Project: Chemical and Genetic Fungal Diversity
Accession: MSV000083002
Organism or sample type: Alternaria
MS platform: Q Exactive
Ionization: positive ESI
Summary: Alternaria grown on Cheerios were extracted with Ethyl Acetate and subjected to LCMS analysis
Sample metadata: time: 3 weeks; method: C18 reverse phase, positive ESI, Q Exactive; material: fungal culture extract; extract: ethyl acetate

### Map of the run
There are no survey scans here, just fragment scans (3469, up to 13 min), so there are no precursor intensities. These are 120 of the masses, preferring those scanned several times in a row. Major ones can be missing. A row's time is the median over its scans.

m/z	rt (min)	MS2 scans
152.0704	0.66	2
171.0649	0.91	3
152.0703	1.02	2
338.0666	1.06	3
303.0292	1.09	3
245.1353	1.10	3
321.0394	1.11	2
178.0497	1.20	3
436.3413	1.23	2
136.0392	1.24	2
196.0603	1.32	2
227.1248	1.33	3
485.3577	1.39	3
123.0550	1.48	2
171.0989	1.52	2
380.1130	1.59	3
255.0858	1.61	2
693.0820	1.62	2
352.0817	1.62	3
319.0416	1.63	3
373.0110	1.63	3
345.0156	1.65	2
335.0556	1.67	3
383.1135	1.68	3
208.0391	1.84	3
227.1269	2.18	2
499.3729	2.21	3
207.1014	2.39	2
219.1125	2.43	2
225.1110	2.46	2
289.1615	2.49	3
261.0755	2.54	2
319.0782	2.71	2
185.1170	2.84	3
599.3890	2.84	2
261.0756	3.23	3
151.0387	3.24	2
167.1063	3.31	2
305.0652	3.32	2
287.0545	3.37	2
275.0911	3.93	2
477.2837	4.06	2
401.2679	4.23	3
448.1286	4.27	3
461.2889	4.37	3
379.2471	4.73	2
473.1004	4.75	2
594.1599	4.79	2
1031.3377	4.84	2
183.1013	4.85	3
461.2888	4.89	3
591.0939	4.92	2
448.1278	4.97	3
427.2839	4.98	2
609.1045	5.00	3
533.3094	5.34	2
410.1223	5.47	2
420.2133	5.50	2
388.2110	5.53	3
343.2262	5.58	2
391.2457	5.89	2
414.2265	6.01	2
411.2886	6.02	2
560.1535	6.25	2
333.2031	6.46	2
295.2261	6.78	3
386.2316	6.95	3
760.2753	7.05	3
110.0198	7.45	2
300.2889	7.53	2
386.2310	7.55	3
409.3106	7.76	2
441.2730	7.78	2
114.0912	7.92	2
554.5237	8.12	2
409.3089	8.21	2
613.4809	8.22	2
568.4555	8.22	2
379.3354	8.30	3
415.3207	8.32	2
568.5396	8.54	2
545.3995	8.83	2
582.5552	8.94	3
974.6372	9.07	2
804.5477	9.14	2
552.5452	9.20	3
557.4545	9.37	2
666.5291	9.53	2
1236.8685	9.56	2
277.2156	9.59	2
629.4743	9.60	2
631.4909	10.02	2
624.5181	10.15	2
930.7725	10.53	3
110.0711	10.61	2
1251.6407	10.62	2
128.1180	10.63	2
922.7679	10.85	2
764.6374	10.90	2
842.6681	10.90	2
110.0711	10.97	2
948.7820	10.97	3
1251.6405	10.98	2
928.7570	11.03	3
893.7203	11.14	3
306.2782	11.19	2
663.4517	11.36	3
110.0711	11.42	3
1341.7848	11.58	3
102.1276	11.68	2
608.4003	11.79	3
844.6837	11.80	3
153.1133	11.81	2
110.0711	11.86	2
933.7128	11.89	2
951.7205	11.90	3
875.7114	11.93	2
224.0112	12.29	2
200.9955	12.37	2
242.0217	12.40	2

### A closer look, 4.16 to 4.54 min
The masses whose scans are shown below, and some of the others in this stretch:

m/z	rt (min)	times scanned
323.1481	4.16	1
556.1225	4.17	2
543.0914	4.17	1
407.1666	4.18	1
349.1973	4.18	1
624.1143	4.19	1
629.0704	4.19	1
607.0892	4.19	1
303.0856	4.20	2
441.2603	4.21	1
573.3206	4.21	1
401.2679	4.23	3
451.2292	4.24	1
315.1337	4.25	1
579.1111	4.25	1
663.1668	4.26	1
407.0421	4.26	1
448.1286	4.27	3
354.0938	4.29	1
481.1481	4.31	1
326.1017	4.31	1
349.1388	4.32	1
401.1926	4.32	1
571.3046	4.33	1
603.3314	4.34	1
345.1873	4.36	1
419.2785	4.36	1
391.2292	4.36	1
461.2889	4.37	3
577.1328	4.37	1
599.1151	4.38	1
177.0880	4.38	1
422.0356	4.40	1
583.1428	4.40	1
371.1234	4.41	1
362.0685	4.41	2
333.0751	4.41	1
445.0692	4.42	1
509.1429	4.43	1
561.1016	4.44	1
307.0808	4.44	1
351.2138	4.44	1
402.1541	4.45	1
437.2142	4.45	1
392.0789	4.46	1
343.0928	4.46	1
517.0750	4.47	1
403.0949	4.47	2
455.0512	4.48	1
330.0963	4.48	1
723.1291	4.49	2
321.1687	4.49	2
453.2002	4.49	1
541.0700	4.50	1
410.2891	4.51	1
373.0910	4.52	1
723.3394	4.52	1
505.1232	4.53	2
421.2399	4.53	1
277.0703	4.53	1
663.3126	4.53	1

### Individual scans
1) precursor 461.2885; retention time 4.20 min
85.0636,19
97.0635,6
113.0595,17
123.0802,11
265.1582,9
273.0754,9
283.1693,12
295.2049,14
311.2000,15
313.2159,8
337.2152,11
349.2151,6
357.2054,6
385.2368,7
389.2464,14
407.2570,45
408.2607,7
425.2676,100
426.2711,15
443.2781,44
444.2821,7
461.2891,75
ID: C27H41O6+; most likely C27H40O6 as [M+H]+. No structure assigned. (p = 0.76).
Peaks: 113.0595 C6H9O2+; 123.0802 C8H11O+; 283.1693 C19H23O2+; 295.2049 C21H27O+; 311.2000 C21H27O2+; 313.2159 C21H29O2+; 349.2151 C24H29O2+; 357.2054 C22H29O4+; 385.2368 C24H33O4+ (C3H8O2 lost); 389.2464 C27H33O2+; 407.2570 C27H35O3+ (3 H2O lost); 425.2676 C27H37O4+ (2 H2O lost); 443.2781 C27H39O5+ (H2O lost); 461.2891 precursor

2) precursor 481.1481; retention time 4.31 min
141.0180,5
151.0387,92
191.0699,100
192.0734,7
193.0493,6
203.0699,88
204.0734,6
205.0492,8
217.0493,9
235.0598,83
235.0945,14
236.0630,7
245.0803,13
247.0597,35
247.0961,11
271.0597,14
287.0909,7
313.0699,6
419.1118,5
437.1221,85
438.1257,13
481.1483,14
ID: Likely calcium adduct ion: CaC17H32N3O8Cl+. (p = 0.51)

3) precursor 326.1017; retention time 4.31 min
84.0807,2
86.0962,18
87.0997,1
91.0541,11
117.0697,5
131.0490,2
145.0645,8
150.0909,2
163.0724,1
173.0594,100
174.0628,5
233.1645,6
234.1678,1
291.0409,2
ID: Ion formula C18H16NO5+; adduct and structure open. (p = 1.00). Likely class: Benzene and substituted derivatives.
Peaks: 91.0541 C7H7+; 117.0697 C9H9+; 145.0645 C10H9O+; 173.0594 C11H9O2+

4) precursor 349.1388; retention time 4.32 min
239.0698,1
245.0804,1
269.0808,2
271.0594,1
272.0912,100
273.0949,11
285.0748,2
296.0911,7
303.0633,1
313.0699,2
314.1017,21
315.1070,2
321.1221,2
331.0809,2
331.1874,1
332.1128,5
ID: Ion formula probably C17H21N2O6+. (p = 0.68).
Peaks: 272.0912 C15H14NO4+ (C2H7NO2 lost); 296.0911 C17H14NO4+ (2 H2O + NH3 lost); 314.1017 C17H16NO5+ (H2O + NH3 lost); 332.1128 C17H18NO6+ (NH3 lost)

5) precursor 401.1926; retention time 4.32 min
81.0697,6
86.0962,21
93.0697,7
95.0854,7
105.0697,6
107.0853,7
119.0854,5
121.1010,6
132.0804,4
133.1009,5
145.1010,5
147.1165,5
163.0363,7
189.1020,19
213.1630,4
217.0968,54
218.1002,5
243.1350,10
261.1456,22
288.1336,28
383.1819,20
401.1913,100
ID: Losses from the precursor: H2O to 383.1819. Fragments with one fitting formula: 147.1165 C11H15+, 145.1010 C11H13+, 133.1009 C10H13+, 132.0804 C9H10N+, 121.1010 C9H13+, 119.0854 C9H11+, 107.0853 C8H11+, 105.0697 C8H9+, 95.0854 C7H11+, 93.0697 C7H9+, 86.0962 C5H12N+, 81.0697 C6H9+. Possible markers: 86.0962 (leucine or isoleucine immonium).

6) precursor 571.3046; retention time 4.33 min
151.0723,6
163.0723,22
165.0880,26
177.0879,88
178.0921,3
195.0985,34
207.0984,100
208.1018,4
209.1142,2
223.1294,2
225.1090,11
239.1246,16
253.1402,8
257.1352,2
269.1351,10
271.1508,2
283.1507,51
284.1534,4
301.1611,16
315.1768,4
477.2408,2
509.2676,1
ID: Tentative formulas, best first: C31H48NaO6S+, score 0.10.

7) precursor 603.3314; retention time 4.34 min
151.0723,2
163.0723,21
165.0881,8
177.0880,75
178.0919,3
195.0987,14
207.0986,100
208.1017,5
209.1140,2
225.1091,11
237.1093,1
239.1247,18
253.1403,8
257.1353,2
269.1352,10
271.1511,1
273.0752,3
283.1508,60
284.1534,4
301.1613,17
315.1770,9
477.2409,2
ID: No confident match or formula.

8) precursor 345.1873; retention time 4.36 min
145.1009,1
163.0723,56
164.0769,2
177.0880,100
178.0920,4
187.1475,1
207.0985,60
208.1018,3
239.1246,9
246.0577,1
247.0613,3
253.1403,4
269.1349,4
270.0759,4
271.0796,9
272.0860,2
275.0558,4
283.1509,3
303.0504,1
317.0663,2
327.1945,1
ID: Ion formula probably C13H25N6O5+. This ion alone may not settle the call. (p = 0.86).
Peaks: 163.0723 C6H7N6+; 177.0880 C7H9N6+; 239.1246 C9H15N6O2+; 269.1349 C10H17N6O3+ (C3H8O2 lost)

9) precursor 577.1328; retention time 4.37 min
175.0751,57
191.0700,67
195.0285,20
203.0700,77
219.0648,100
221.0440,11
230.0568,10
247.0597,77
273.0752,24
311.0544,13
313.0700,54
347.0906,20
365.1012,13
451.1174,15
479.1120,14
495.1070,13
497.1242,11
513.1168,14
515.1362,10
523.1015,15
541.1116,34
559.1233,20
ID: C30H25O12+; most likely C30H24O12 as [M+H]+. No structure assigned. (p = 0.94).
Peaks: 175.0751 C11H11O2+; 191.0700 C11H11O3+; 195.0285 C9H7O5+; 203.0700 C12H11O3+; 219.0648 C12H11O4+; 221.0440 C11H9O5+; 230.0568 C13H10O4+•; 247.0597 C13H11O5+; 273.0752 C15H13O5+; 311.0544 C17H11O6+; 313.0700 C17H13O6+; 347.0906 C21H15O5+; 365.1012 C21H17O6+; 451.1174 C28H19O6+; 479.1120 C29H19O7+; 495.1070 C29H19O8+; 513.1168 C29H21O9+ (CH2O2 + H2O lost); 523.1015 C30H19O9+ (3 H2O lost); 541.1116 C30H21O10+ (2 H2O lost); 559.1233 C30H23O11+ (H2O lost)

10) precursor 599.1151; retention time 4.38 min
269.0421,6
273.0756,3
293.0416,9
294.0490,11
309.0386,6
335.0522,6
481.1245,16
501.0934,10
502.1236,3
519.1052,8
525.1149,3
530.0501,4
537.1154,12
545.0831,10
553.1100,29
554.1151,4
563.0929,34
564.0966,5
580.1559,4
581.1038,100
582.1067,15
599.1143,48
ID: Elutes with scan 9, and together they fit one molecule, C30H24O12, as [M+H]+ there and [M+Na]+ here. That would make the ion C30H24NaO12+.
Peaks: 269.0421 C13H10NaO5+; 293.0416 C15H10NaO5+; 294.0490 C15H11NaO5+•; 309.0386 C17H9O6+; 335.0522 C17H12NaO6+; 481.1245 C27H22NaO7+; 519.1052 C29H20NaO8+ (CH4O4 lost); 537.1154 C29H22NaO9+ (CH2O3 lost); 553.1100 C29H22NaO10+ (CH2O2 lost); 581.1038 C30H22NaO11+ (H2O lost); 599.1143 precursor

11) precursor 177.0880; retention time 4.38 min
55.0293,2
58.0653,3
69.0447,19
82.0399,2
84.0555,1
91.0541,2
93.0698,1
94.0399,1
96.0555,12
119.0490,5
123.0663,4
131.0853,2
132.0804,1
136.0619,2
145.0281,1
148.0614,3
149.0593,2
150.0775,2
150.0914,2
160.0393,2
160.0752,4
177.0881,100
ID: Ion formula probably C7H9N6+. (p = 0.81).
Peaks: 55.0293 C2H3N2+; 69.0447 C3H5N2+; 82.0399 C3H4N3+ (C4H5N3 lost); 84.0555 C3H6N3+ (C4H3N3 lost); 94.0399 C4H4N3+ (C3H5N3 lost); 96.0555 C4H6N3+ (C3H3N3 lost); 123.0663 C5H7N4+ (C2H2N2 lost); 136.0619 C5H6N5+ (C2H3N lost); 148.0614 C6H6N5+ (CH3N lost); 150.0775 C6H8N5+ (HCN lost); 177.0881 precursor

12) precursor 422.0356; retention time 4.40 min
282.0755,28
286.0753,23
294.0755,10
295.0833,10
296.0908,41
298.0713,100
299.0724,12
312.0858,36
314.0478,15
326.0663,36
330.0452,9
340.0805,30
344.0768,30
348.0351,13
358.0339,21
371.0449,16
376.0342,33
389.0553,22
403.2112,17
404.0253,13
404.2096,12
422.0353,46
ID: Losses from the precursor: H2O to 404.0253, C2H2O3 to 348.0351. Tentative formulas, best first: C18H16NO7S2+, score 0.11.

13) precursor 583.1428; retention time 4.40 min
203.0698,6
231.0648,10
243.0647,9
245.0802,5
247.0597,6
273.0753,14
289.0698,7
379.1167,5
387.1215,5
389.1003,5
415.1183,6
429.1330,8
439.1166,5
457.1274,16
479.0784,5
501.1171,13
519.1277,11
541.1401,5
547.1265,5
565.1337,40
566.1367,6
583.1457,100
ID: Ion formula C29H27O13+; adduct and structure open. (p = 0.95).
Peaks: 203.0698 C12H11O3+; 231.0648 C13H11O4+; 243.0647 C14H11O4+; 245.0802 C14H13O4+; 247.0597 C13H11O5+; 273.0753 C15H13O5+; 289.0698 C15H13O6+; 379.1167 C22H19O6+; 387.1215 C24H19O5+; 389.1003 C23H17O6+; 429.1330 C26H21O6+; 439.1166 C27H19O6+; 457.1274 C27H21O7+; 501.1171 C28H21O9+; 519.1277 C28H23O10+ (CH2O2 + H2O lost); 565.1337 C29H25O12+ (H2O lost); 583.1457 precursor

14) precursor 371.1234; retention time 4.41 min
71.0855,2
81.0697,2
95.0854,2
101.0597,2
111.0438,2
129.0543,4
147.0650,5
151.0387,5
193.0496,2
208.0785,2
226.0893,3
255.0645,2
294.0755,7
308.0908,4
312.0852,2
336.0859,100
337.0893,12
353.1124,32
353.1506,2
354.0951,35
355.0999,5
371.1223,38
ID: Ion formula C19H19N2O6+; adduct and structure open. (p = 0.97).
Peaks: 147.0650 C6H11O4+; 151.0387 C8H7O3+; 294.0755 C17H12NO4+ (C2H7NO2 lost); 336.0859 C19H14NO5+ (H2O + NH3 lost); 353.1124 C19H17N2O5+ (H2O lost); 371.1223 precursor

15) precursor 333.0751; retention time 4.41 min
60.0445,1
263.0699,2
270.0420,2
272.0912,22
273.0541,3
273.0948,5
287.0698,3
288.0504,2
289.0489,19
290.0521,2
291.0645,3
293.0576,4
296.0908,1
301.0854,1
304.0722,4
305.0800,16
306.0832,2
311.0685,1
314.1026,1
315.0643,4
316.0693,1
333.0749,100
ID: Ion formula C20H13O5+; adduct and structure open. (p = 0.99).
Peaks: 263.0699 C17H11O3+ (C3H2O2 lost); 287.0698 C19H11O3+ (CH2O2 lost); 291.0645 C18H11O4+ (C2H2O lost); 304.0722 C19H12O4+•; 305.0800 C19H13O4+ (CO lost); 315.0643 C20H11O4+ (H2O lost); 333.0749 precursor
Ranked candidates for C20H12O5 [M+H]+: O=C1CCC(O)=c2c1c(O)cc1c3ccc(O)c4c3-c(ccc4=O)c21 0.22; 1,4,9-trihydroxy-1,2-dihydroperylene-3,10-dione, O=c1ccc2c3c(c4ccc(O)c5c(=O)ccc2c45)C(O)CC(O)=c13 0.20; Halenaquinone, CC12CCC(=O)c3coc(c31)C(=O)c1cc3c(cc12)C(=O)C=CC3=O 0.07; other 0.51

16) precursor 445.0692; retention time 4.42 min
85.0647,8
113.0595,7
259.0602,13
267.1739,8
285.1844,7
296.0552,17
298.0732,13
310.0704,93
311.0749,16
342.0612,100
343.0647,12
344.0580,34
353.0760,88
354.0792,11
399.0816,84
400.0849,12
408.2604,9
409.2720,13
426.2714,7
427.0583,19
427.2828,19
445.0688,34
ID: Ion formula probably C20H17N2O8S+. A better scan would help confirm this. (p = 0.78).
Peaks: 85.0647 C5H9O+; 113.0595 C6H9O2+; 259.0602 C14H11O5+; 296.0552 C16H10NO5+; 298.0732 C19H10N2O2+•; 310.0704 C17H12NO5+; 342.0612 C17H12NO7+; 344.0580 C17H14NO5S+; 353.0760 C18H13N2O6+ (C2H4O2S lost); 399.0816 C19H15N2O8+ (CH2S lost); 427.0583 C20H15N2O7S+ (H2O lost); 445.0688 precursor

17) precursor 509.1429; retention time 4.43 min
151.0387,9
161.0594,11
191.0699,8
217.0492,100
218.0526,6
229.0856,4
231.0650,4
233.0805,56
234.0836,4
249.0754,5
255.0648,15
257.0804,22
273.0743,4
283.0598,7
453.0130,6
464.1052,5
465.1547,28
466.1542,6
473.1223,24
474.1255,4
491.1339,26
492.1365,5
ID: Ion formula probably C27H25O10+. (p = 0.59).
Peaks: 151.0387 C8H7O3+; 161.0594 C10H9O2+; 191.0699 C11H11O3+; 217.0492 C12H9O4+; 229.0856 C14H13O3+; 231.0650 C13H11O4+; 233.0805 C13H13O4+; 249.0754 C13H13O5+; 255.0648 C15H11O4+; 257.0804 C15H13O4+; 283.0598 C16H11O5+; 465.1547 C26H25O8+ (CO2 lost); 473.1223 C27H21O8+ (2 H2O lost); 491.1339 C27H23O9+ (H2O lost)

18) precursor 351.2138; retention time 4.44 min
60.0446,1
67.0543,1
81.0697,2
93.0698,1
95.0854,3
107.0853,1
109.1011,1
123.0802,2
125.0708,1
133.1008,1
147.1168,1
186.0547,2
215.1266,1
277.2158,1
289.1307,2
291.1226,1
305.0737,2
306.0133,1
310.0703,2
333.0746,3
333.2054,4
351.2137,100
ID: C18H32NaO5+; most likely C18H32O5 as [M+Na]+. No structure assigned. A better scan would help confirm this. (p = 0.89).
Peaks: 67.0543 C5H7+; 81.0697 C6H9+; 93.0698 C7H9+; 95.0854 C7H11+; 107.0853 C8H11+; 109.1011 C8H13+; 123.0802 C8H11O+; 133.1008 C10H13+; 147.1168 C11H15+; 215.1266 C11H19O4+; 277.2158 C18H29O2+; 351.2137 precursor

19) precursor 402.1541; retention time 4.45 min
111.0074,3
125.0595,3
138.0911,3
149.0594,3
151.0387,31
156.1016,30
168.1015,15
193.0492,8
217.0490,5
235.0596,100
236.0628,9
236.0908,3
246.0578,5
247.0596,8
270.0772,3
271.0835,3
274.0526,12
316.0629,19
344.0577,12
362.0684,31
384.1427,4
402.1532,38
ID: C21H24NO7+; most likely C21H23NO7 as [M+H]+. No structure assigned. (p = 0.85).
Peaks: 151.0387 C8H7O3+; 156.1016 C8H14NO2+; 168.1015 C9H14NO2+; 193.0492 C10H9O4+; 217.0490 C12H9O4+; 235.0596 C12H11O5+; 247.0596 C13H11O5+; 384.1427 C21H22NO6+ (H2O lost); 402.1532 precursor

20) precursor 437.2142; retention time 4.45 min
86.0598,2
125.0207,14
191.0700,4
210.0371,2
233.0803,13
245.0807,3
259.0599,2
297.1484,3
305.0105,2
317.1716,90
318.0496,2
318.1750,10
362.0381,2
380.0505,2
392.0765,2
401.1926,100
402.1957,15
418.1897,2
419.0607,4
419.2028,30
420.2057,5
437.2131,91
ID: Ion formula probably C21H34NaO8+. (p = 0.56).
Peaks: 125.0207 C4H6NaO3+; 191.0700 C11H11O3+; 233.0803 C13H13O4+; 317.1716 C17H26NaO4+; 419.2028 C21H32NaO7+ (H2O lost); 437.2131 precursor

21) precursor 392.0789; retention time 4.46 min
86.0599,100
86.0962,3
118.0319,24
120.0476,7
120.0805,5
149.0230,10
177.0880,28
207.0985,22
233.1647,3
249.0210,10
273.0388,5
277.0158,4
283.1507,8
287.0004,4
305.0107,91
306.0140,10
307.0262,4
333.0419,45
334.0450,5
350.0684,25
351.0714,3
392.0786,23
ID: C18H18NO7S+; most likely C18H17NO7S as [M+H]+. No structure assigned. (p = 0.77).
Peaks: 86.0599 C4H8NO+; 118.0319 C4H8NOS+; 120.0476 C4H10NOS+; 120.0805 C8H10N+; 149.0230 C8H5O3+; 249.0210 C12H9O4S+; 273.0388 C14H9O6+; 277.0158 C13H9O5S+; 305.0107 C14H9O6S+ (C4H9NO lost); 333.0419 C16H13O6S+ (C2H5NO lost); 350.0684 C16H16NO6S+ (C2H2O lost); 392.0786 precursor

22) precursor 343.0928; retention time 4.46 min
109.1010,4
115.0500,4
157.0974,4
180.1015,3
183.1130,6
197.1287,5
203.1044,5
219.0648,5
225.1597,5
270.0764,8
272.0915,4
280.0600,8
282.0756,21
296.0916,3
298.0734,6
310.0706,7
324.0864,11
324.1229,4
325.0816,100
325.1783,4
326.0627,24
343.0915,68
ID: Ion formula probably C17H15N2O6+. (p = 0.76).
Peaks: 219.0648 C12H11O4+; 270.0764 C15H12NO4+ (C2H3NO2 lost); 280.0600 C16H10NO4+ (CH5NO2 lost); 282.0756 C16H12NO4+ (CH3NO2 lost); 325.0816 C17H13N2O5+ (H2O lost); 343.0915 precursor

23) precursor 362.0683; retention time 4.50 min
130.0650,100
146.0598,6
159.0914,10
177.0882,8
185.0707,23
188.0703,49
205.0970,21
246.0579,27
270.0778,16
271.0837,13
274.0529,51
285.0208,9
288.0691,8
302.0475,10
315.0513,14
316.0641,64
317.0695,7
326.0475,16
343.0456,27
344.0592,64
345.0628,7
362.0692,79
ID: C17H16NO6S+; most likely C17H15NO6S as [M+H]+. No structure assigned. A better scan would help confirm this. (p = 0.81).
Peaks: 130.0650 C9H8N+; 146.0598 C9H8NO+; 188.0703 C11H10NO2+; 246.0579 C13H12NO2S+; 271.0837 C15H13NO4+•; 274.0529 C14H12NO3S+ (C3H4O3 lost); 285.0208 C15H9O4S+ (C2H7NO2 lost); 288.0691 C15H14NO3S+ (C2H2O3 lost); 302.0475 C15H12NO4S+ (C2H4O2 lost); 316.0641 C16H14NO4S+ (CH2O2 lost); 326.0475 C17H12NO4S+ (2 H2O lost); 344.0592 C17H14NO5S+ (H2O lost); 362.0692 precursor

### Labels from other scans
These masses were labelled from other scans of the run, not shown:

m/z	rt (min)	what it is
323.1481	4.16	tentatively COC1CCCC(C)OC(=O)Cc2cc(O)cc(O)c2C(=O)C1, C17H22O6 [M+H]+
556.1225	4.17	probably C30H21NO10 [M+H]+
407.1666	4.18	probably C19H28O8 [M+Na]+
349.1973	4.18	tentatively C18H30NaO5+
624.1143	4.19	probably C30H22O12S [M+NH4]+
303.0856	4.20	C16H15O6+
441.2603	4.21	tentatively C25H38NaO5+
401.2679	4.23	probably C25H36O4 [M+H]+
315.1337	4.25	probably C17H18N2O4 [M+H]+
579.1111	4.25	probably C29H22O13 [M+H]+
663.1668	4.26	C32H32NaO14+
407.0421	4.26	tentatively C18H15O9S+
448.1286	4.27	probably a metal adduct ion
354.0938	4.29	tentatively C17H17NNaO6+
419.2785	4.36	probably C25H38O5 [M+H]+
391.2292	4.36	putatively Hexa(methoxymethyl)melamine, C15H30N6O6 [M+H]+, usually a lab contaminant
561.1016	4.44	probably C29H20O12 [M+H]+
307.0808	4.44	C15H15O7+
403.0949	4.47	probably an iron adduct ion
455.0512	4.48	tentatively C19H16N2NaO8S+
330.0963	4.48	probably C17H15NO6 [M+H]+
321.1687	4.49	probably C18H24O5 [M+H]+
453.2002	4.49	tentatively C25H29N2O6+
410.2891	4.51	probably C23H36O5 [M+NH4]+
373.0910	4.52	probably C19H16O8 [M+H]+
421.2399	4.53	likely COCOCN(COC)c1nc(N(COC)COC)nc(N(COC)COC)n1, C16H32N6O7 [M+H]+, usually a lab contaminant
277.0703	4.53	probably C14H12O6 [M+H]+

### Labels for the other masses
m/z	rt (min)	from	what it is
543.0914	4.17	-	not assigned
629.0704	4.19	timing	probably [M+Na]+ of the molecule that gives 624.1143 (C30H22O12S)
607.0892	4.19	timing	probably [M+H]+ of the molecule that gives 624.1143 (C30H22O12S)
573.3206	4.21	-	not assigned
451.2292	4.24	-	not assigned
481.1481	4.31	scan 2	probably a calcium adduct ion
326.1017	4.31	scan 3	C18H16NO5+
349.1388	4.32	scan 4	tentatively C17H21N2O6+
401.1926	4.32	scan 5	not assigned
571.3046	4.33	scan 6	not assigned
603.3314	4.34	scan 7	not assigned
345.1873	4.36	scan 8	tentatively C13H25N6O5+
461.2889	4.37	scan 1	probably C27H40O6 [M+H]+
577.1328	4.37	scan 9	probably C30H24O12 [M+H]+
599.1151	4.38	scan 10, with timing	probably [M+Na]+ of the molecule that gives 577.1328 (C30H24O12)
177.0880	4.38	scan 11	tentatively C7H9N6+
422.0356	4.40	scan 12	not assigned
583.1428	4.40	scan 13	C29H27O13+
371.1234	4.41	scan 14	C19H19N2O6+
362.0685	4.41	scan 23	probably C17H15NO6S [M+H]+
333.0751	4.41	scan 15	C20H13O5+
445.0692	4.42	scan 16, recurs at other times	tentatively C20H17N2O8S+ (perhaps background, or a peak's tail)
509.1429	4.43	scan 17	tentatively C27H25O10+
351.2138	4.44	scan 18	probably C18H32O5 [M+Na]+
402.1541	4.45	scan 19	probably C21H23NO7 [M+H]+
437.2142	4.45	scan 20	tentatively C21H34NaO8+
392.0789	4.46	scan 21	probably C18H17NO7S [M+H]+
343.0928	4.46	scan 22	tentatively C17H15N2O6+
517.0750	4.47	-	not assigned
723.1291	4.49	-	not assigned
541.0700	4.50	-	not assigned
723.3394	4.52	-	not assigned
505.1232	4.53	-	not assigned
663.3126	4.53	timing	probably [2M+Na]+ of the molecule that gives 321.1687 (C18H24O5)

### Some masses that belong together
- At 4.19 min, 3 masses probably come from one molecule, C30H22O12S: 624.1143 [M+NH4]+, 607.0892 [M+H]+ and 629.0704 [M+Na]+.
- At 4.37 min, 2 masses probably come from one molecule, C30H24O12: 577.1328 [M+H]+ and 599.1151 [M+Na]+.
- At 4.49 min, 2 masses probably come from one molecule, C18H24O5: 321.1687 [M+H]+ and 663.3126 [2M+Na]+.